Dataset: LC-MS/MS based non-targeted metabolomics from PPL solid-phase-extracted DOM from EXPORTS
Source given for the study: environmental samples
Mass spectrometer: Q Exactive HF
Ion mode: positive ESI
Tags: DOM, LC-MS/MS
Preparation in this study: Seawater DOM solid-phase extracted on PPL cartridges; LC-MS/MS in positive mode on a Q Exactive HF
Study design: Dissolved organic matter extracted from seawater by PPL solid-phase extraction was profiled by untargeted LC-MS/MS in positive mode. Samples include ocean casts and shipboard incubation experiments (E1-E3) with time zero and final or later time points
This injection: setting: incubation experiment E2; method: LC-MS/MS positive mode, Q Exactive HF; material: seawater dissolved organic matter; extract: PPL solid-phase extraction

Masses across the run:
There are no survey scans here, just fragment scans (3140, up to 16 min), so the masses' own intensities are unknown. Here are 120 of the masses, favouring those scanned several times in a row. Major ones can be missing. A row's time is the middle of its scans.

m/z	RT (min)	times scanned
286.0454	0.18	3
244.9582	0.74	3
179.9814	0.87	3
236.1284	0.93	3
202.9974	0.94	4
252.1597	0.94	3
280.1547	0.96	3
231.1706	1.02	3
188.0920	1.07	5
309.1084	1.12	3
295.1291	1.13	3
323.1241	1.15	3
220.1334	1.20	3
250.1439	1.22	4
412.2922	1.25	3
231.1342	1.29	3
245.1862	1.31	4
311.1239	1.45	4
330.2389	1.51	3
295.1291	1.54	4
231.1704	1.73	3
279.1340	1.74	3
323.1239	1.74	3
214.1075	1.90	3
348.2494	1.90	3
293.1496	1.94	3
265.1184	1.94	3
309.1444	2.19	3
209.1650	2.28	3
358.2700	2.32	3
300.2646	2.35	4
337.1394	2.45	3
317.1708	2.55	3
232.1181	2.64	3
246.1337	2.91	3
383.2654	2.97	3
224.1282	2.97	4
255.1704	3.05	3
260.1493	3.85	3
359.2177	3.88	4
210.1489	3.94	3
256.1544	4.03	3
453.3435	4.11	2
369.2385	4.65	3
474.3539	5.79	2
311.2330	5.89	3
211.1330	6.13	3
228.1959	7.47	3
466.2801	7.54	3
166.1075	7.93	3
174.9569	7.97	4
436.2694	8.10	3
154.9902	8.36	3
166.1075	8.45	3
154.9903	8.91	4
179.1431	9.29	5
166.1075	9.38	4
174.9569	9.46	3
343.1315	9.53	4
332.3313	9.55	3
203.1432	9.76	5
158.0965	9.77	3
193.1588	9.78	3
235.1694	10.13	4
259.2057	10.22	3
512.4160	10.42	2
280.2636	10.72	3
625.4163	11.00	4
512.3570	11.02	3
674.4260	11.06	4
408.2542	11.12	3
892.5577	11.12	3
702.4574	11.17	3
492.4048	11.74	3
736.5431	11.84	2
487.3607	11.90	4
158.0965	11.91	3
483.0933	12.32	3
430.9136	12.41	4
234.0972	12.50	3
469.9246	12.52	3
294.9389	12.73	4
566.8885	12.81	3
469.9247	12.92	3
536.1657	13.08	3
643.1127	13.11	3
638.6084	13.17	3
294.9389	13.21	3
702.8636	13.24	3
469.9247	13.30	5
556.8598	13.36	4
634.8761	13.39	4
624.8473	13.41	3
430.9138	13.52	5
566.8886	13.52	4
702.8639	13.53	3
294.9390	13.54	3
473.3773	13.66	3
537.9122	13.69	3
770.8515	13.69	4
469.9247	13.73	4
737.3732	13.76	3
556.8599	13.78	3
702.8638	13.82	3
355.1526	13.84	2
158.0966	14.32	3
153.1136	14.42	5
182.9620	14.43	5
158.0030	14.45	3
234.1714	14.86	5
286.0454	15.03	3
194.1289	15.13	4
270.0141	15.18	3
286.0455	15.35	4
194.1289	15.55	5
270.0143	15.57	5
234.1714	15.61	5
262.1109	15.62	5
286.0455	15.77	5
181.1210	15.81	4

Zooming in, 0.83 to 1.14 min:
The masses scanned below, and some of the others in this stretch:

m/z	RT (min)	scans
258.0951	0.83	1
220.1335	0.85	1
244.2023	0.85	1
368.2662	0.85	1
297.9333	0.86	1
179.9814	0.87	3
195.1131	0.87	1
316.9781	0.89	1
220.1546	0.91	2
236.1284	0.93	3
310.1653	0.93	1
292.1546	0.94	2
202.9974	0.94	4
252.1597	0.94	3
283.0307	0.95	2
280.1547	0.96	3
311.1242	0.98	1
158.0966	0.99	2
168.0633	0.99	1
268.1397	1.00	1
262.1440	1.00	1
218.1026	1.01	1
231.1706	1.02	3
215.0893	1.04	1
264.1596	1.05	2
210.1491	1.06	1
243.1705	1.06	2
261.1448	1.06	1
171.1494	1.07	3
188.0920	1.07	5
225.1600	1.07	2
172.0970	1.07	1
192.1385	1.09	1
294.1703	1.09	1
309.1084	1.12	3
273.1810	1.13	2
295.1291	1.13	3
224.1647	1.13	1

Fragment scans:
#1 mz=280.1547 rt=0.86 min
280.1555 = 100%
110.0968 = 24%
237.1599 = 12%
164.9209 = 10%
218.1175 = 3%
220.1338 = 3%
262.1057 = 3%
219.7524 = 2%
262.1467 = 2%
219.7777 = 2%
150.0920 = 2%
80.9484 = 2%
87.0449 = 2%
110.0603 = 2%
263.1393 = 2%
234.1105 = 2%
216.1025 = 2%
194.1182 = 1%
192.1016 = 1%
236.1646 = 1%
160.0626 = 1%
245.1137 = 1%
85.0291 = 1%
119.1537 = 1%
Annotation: Ion formula C15H22NO4+; adduct and structure open. A better scan would help confirm this. Confidence 0.96.
Annotated peaks: 280.1555 C15H22NO4+ precursor | 236.1646 C14H22NO2+ loss of CO2 | 220.1338 C13H18NO2+ loss of C2H4O2 | 218.1175 C13H16NO2+ loss of C2H6O2 | 216.1025 C13H14NO2+ | 194.1182 C11H16NO2+ loss of C4H6O2 | 192.1016 C11H14NO2+ loss of C4H8O2 | 150.0920 C9H12NO+ | 110.0968 C7H12N+ | 110.0603 C6H8NO+ | 87.0449 C4H7O2+ | 85.0291 C4H5O2+

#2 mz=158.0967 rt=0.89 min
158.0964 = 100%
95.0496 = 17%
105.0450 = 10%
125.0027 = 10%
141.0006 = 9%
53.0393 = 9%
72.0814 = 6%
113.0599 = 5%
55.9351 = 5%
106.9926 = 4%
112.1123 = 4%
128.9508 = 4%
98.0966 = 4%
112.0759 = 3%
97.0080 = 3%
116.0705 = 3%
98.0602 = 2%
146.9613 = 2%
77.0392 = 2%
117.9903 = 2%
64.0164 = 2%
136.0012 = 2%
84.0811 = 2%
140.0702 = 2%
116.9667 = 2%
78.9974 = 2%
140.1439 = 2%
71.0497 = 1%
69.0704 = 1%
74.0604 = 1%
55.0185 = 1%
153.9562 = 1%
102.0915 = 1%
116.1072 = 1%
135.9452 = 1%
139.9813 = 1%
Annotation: Low-mass fragments fit 77.0392 C6H5+.

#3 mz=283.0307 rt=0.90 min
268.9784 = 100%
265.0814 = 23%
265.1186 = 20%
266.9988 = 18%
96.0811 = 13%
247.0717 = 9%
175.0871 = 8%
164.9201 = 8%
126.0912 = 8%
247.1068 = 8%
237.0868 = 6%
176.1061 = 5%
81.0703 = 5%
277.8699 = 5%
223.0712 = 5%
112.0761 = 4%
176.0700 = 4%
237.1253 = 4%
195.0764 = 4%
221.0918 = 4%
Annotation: Reads as inorganic or metal-containing ion. A better scan would help confirm this. Confidence 0.78.

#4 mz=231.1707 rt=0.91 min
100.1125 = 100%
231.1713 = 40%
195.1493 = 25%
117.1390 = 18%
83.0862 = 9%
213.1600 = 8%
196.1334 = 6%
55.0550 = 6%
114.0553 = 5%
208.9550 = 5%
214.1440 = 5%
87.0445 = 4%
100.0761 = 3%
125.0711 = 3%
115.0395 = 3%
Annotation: Likely 5-(6-aminohexylamino)-5-oxopentanoic acid, NCCCCCCNC(=O)CCCC(=O)O (C11H22N2O3, [M+H]+). Confidence 0.71. Class: Fatty Acyls.
Annotated peaks: 231.1713 C11H23N2O3+ precursor | 214.1440 C11H20NO3+ loss of NH3 | 213.1600 C11H21N2O2+ loss of H2O | 196.1334 C11H18NO2+ loss of H2O + NH3 | 195.1493 C11H19N2O+ loss of 2 H2O | 117.1390 C6H17N2+ | 114.0553 C5H8NO2+ | 100.1125 C6H14N+ | 83.0862 C6H11+ | 55.0550 C4H7+
Possible structures for C11H22N2O3 [M+H]+ (probability): 5-(6-aminohexylamino)-5-oxopentanoic acid, NCCCCCCNC(=O)CCCC(=O)O, p=71% | not listed, p=29%

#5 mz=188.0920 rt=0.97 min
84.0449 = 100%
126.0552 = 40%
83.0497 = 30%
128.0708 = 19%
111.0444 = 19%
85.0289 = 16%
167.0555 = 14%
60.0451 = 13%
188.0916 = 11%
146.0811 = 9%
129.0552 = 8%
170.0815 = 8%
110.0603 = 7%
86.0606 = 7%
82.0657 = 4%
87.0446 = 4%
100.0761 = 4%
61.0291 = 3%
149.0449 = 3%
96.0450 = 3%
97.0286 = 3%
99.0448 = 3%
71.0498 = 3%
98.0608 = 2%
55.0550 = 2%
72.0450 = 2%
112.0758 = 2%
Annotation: Ion formula C8H14NO4+; adduct and structure open. Confidence 1.00. Class: Organooxygen compounds.
Annotated peaks: 188.0916 C8H14NO4+ precursor | 170.0815 C8H12NO3+ loss of H2O | 146.0811 C6H12NO3+ loss of C2H2O | 129.0552 C6H9O3+ loss of C2H5NO | 128.0708 C6H10NO2+ loss of C2H4O2 | 126.0552 C6H8NO2+ loss of C2H6O2 | 111.0444 C6H7O2+ loss of C2H7NO2 | 110.0603 C6H8NO+ loss of C2H6O3 | 87.0446 C4H7O2+ | 86.0606 C4H8NO+ | 85.0289 C4H5O2+ | 84.0449 C4H6NO+ | 83.0497 C5H7O+ | 82.0657 C5H8N+ | 60.0451 C2H6NO+

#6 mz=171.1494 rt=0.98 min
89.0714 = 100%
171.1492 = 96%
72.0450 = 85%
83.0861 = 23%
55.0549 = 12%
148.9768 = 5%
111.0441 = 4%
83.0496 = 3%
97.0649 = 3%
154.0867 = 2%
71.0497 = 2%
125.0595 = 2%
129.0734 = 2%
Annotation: C9H19N2O+; most likely C9H18N2O as [M+H]+. No structure assigned. Confidence 0.90.
Annotated peaks: 171.1492 C9H19N2O+ precursor | 89.0714 C3H9N2O+ loss of C6H10 | 83.0861 C6H11+ loss of C3H8N2O | 72.0450 C3H6NO+ loss of C6H13N | 55.0549 C4H7+
Possible structures for C9H18N2O [M+H]+ (probability): 3-Cyclohexyl-1,1-dimethylurea, CN(C)C(=O)NC1CCCCC1, p=14% | not listed, p=86%

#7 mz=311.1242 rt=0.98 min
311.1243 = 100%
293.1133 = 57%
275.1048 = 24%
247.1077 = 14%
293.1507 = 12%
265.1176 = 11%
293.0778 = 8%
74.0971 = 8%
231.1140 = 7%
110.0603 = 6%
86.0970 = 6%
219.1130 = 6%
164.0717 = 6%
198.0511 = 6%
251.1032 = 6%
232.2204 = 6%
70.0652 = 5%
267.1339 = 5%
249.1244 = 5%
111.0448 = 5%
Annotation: C14H19N2O6+; most likely C14H18N2O6 as [M+H]+. No structure assigned. Confidence 0.91. Class: Carboxylic acids and derivatives.
Annotated peaks: 311.1243 C14H19N2O6+ precursor | 293.1133 C14H17N2O5+ loss of H2O | 267.1339 C13H19N2O4+ loss of CO2 | 251.1032 C12H15N2O4+ loss of C2H4O2 | 249.1244 C13H17N2O3+ loss of CH2O3 | 247.1077 C13H15N2O3+ loss of CH2O2 + H2O | 231.1140 C13H15N2O2+ loss of CH4O4 | 219.1130 C12H15N2O2+ loss of C2H4O4 | 164.0717 C9H10NO2+ | 111.0448 C6H7O2+ | 110.0603 C6H8NO+ | 86.0970 C5H12N+ | 74.0971 C4H12N+ | 70.0652 C4H8N+

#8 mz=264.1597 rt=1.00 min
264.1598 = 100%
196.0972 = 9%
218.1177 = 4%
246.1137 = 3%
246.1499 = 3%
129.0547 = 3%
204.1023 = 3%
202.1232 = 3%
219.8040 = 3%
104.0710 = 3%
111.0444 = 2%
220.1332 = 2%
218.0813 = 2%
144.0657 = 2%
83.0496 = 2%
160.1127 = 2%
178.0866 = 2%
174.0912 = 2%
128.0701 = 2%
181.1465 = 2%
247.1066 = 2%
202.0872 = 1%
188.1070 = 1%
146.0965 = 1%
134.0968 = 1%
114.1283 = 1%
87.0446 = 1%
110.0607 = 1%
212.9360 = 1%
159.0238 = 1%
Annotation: C15H22NO3+; most likely C15H21NO3 as [M+H]+. No structure assigned. Confidence 0.81.
Annotated peaks: 264.1598 C15H22NO3+ precursor | 246.1499 C15H20NO2+ loss of H2O | 220.1332 C13H18NO2+ loss of C2H4O | 218.1177 C13H16NO2+ loss of C2H6O | 204.1023 C12H14NO2+ loss of C3H8O | 202.1232 C13H16NO+ loss of C2H6O2 | 202.0872 C12H12NO2+ | 196.0972 C10H14NO3+ loss of C5H8 | 188.1070 C12H14NO+ loss of C3H8O2 | 178.0866 C10H12NO2+ loss of C5H10O | 174.0912 C11H12NO+ loss of C4H10O2 | 160.1127 C11H14N+ | 146.0965 C10H12N+ | 144.0657 C6H10NO3+ | 134.0968 C9H12N+ | 129.0547 C6H9O3+ | 128.0701 C6H10NO2+ | 114.1283 C7H16N+ | 111.0444 C6H7O2+ | 110.0607 C6H8NO+ | 104.0710 C4H10NO2+ | 87.0446 C4H7O2+ | 83.0496 C5H7O+

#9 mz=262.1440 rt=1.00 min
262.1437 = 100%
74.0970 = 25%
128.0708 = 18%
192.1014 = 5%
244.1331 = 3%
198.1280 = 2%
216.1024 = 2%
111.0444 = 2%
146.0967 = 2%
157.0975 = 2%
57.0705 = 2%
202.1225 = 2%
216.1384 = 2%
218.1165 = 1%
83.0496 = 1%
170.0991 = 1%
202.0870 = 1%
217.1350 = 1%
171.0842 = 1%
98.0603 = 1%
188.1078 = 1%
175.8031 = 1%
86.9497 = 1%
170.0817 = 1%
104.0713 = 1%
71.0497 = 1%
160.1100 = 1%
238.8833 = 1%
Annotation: Ion formula C15H20NO3+; adduct and structure open. Confidence 1.00.
Annotated peaks: 262.1437 C15H20NO3+ precursor | 244.1331 C15H18NO2+ loss of H2O | 216.1384 C14H18NO+ loss of CH2O2 | 216.1024 C13H14NO2+ loss of C2H6O | 202.1225 C13H16NO+ loss of C2H4O2 | 202.0870 C12H12NO2+ loss of C3H8O | 198.1280 C14H16N+ loss of CH2O2 + H2O | 146.0967 C10H12N+ | 128.0708 C6H10NO2+ | 111.0444 C6H7O2+ | 83.0496 C5H7O+ | 74.0970 C4H12N+ | 57.0705 C4H9+

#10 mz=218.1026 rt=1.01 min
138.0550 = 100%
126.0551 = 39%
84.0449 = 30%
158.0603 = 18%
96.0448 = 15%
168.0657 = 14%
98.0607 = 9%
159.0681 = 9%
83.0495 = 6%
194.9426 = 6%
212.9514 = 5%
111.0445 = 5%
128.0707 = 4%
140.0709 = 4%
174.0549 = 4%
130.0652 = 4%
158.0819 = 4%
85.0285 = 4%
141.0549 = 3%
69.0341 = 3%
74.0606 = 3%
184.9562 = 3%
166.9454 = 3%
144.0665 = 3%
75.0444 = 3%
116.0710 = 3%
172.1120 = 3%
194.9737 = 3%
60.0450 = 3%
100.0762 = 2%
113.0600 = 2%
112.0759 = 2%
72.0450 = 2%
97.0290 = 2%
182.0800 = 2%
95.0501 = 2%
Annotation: Ion formula C9H16NO5+; adduct and structure open. Confidence 0.93.
Annotated peaks: 168.0657 C8H10NO3+ | 158.0819 C7H12NO3+ loss of C2H4O2 | 140.0709 C7H10NO2+ loss of C2H6O3 | 138.0550 C7H8NO2+ | 128.0707 C6H10NO2+ loss of C3H6O3 | 126.0551 C6H8NO2+ loss of C3H8O3 | 111.0445 C6H7O2+ | 98.0607 C5H8NO+ | 96.0448 C5H6NO+ | 84.0449 C4H6NO+ | 83.0495 C5H7O+
Possible structures (probability): COC1C(O)C(CO)OC(O)C1NC(C)=O as [M+H-H2O]+, p=7% | COCC1OC(O)C(NC(C)=O)C(O)C1O as [M+H-H2O]+, p=5% | COC1C(CO)OC(O)C(NC(C)=O)C1O as [M+H-H2O]+, p=4% | COC1C2COC(O2)C(NC(C)=O)C1O as [M+H]+, p=3% | not listed, p=81%

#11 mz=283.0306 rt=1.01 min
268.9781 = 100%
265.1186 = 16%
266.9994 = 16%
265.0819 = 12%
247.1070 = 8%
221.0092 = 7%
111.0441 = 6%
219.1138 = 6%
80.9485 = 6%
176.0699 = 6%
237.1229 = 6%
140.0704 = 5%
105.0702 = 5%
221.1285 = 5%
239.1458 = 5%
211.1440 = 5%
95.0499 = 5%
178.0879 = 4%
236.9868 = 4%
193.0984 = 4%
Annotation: Not annotated.

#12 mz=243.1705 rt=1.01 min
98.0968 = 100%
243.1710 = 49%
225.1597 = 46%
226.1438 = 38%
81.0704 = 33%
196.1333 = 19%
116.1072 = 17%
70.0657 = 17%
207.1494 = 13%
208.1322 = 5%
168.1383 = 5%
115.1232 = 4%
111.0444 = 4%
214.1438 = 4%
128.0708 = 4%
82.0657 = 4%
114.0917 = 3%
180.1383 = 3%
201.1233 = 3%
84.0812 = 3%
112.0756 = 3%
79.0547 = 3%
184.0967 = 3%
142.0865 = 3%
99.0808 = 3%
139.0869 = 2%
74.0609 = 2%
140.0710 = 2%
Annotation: Ion formula C12H23N2O3+; adduct and structure open. Confidence 0.99.
Annotated peaks: 243.1710 C12H23N2O3+ precursor | 226.1438 C12H20NO3+ loss of NH3 | 225.1597 C12H21N2O2+ loss of H2O | 207.1494 C12H19N2O+ loss of 2 H2O | 196.1333 C11H18NO2+ loss of CH5NO | 168.1383 C10H18NO+ loss of C2H5NO2 | 116.1072 C6H14NO+ | 115.1232 C6H15N2+ | 98.0968 C6H12N+ | 81.0704 C6H9+ | 70.0657 C4H8N+

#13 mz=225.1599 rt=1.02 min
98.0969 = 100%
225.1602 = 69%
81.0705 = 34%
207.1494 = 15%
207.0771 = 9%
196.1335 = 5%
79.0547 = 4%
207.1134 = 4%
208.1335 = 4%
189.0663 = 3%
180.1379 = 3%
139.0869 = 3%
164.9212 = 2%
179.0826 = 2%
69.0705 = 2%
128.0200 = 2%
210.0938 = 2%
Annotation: Ion formula probably C12H21N2O2+. Confidence 0.65.
Annotated peaks: 225.1602 C12H21N2O2+ precursor | 207.1494 C12H19N2O+ loss of H2O | 196.1335 C11H18NO2+ loss of CH3N | 98.0969 C6H12N+ | 81.0705 C6H9+ | 79.0547 C6H7+

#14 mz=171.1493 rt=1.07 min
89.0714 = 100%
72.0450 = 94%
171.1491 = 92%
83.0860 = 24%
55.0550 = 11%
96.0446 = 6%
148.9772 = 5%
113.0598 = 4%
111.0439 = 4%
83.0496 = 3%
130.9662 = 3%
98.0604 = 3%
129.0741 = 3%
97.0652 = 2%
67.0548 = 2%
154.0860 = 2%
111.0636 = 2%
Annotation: C9H19N2O+; most likely C9H18N2O as [M+H]+. No structure assigned. Confidence 0.89.
Annotated peaks: 171.1491 C9H19N2O+ precursor | 89.0714 C3H9N2O+ loss of C6H10 | 83.0860 C6H11+ loss of C3H8N2O | 72.0450 C3H6NO+ loss of C6H13N | 55.0550 C4H7+
Possible structures for C9H18N2O [M+H]+ (probability): 3-Cyclohexyl-1,1-dimethylurea, CN(C)C(=O)NC1CCCCC1, p=14% | not listed, p=86%

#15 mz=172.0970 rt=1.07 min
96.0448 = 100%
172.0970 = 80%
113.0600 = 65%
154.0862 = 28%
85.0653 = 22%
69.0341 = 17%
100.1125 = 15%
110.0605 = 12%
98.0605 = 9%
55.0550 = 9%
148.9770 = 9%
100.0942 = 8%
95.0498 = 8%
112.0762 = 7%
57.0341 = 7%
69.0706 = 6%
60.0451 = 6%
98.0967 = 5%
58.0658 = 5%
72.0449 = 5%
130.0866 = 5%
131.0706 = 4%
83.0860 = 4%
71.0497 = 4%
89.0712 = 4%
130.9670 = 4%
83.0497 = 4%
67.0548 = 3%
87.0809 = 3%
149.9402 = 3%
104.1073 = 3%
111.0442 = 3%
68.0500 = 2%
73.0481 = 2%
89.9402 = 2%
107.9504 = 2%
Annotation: Ion formula C8H14NO3+; adduct and structure open. Confidence 0.99.
Annotated peaks: 172.0970 C8H14NO3+ precursor | 154.0862 C8H12NO2+ loss of H2O | 131.0706 C6H11O3+ loss of C2H3N | 130.0866 C6H12NO2+ loss of C2H2O | 113.0600 C6H9O2+ loss of C2H5NO | 112.0762 C6H10NO+ loss of C2H4O2 | 110.0605 C6H8NO+ loss of C2H6O2 | 100.1125 C6H14N+ loss of C2O3 | 98.0967 C6H12N+ loss of C2H2O3 | 98.0605 C5H8NO+ loss of C3H6O2 | 96.0448 C5H6NO+ loss of C3H8O2 | 95.0498 C6H7O+ loss of C2H7NO2 | 85.0653 C5H9O+ loss of C3H5NO2 | 83.0860 C6H11+ loss of C2H3NO3 | 72.0449 C3H6NO+ | 71.0497 C4H7O+ | 69.0706 C5H9+ | 69.0341 C4H5O+ | 60.0451 C2H6NO+ | 58.0658 C3H8N+ | 57.0341 C3H5O+ | 55.0550 C4H7+

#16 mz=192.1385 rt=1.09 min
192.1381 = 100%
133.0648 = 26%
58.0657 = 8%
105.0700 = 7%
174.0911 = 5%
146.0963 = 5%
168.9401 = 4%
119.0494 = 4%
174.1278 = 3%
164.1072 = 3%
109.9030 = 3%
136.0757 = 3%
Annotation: Ion formula C12H18NO+; adduct and structure open. Confidence 1.00.
Annotated peaks: 192.1381 C12H18NO+ precursor | 174.1278 C12H16N+ loss of H2O | 164.1072 C10H14NO+ loss of C2H4 | 146.0963 C10H12N+ loss of C2H6O | 136.0757 C8H10NO+ loss of C4H8 | 133.0648 C9H9O+ loss of C3H9N | 119.0494 C8H7O+ loss of C4H11N | 105.0700 C8H9+ loss of C4H9NO | 58.0657 C3H8N+
Possible structures for C12H18NO [M]+ (probability): trimethyl-[2-(4-methylphenyl)-2-oxoethyl]azanium, Cc1ccc(C(=O)C[N+](C)(C)C)cc1, p=25% | not listed, p=75%

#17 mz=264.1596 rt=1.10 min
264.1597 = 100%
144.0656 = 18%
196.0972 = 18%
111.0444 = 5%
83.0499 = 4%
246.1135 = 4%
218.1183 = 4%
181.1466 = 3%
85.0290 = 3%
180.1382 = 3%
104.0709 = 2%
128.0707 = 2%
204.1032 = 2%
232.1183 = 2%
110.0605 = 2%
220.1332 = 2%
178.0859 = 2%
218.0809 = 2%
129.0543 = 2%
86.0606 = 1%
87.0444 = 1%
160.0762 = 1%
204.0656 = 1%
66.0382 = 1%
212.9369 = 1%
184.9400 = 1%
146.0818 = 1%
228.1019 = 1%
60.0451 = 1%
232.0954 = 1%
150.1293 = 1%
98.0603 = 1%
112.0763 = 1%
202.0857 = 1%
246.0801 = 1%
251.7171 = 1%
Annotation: Ion formula C15H22NO3+; adduct and structure open. Confidence 0.95.
Annotated peaks: 264.1597 C15H22NO3+ precursor | 220.1332 C13H18NO2+ loss of C2H4O | 218.1183 C13H16NO2+ loss of C2H6O | 204.1032 C12H14NO2+ loss of C3H8O | 196.0972 C10H14NO3+ loss of C5H8 | 180.1382 C11H18NO+ loss of C4H4O2 | 178.0859 C10H12NO2+ loss of C5H10O | 160.0762 C10H10NO+ | 146.0818 C6H12NO3+ | 144.0656 C6H10NO3+ | 129.0543 C6H9O3+ | 128.0707 C6H10NO2+ | 112.0763 C6H10NO+ | 111.0444 C6H7O2+ | 110.0605 C6H8NO+ | 104.0709 C4H10NO2+ | 98.0603 C5H8NO+ | 87.0444 C4H7O2+ | 86.0606 C4H8NO+ | 85.0290 C4H5O2+ | 83.0499 C5H7O+ | 60.0451 C2H6NO+

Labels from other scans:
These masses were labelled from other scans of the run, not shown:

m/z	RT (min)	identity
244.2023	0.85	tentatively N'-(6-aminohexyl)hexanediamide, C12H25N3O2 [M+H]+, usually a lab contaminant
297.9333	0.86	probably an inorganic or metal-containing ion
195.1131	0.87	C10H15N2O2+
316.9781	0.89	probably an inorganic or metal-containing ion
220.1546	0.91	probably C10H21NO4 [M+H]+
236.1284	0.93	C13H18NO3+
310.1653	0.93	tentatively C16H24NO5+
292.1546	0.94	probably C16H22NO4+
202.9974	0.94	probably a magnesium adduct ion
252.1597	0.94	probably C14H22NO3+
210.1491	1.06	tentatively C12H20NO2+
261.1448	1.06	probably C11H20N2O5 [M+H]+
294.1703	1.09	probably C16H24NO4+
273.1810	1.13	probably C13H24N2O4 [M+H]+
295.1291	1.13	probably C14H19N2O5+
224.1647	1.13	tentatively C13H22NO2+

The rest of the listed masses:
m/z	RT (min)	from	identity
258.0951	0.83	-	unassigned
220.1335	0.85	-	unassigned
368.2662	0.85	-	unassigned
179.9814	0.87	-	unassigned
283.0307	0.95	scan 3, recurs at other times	probably an inorganic or metal-containing ion (perhaps background, or a peak's tail)
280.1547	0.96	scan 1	probably C15H22NO4+
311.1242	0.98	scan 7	probably C14H18N2O6 [M+H]+
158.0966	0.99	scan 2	unassigned
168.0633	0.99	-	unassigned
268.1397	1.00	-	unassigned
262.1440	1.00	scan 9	C15H20NO3+
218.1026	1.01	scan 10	C9H16NO5+
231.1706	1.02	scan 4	likely 5-(6-aminohexylamino)-5-oxopentanoic acid, C11H22N2O3 [M+H]+
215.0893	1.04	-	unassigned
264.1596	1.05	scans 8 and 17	probably C15H21NO3 [M+H]+
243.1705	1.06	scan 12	C12H23N2O3+
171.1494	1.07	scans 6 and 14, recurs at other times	probably C9H18N2O [M+H]+ (perhaps background, or a peak's tail)
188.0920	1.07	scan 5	C8H14NO4+
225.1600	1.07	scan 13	tentatively C12H21N2O2+
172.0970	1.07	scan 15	C8H14NO3+
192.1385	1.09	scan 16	C12H18NO+
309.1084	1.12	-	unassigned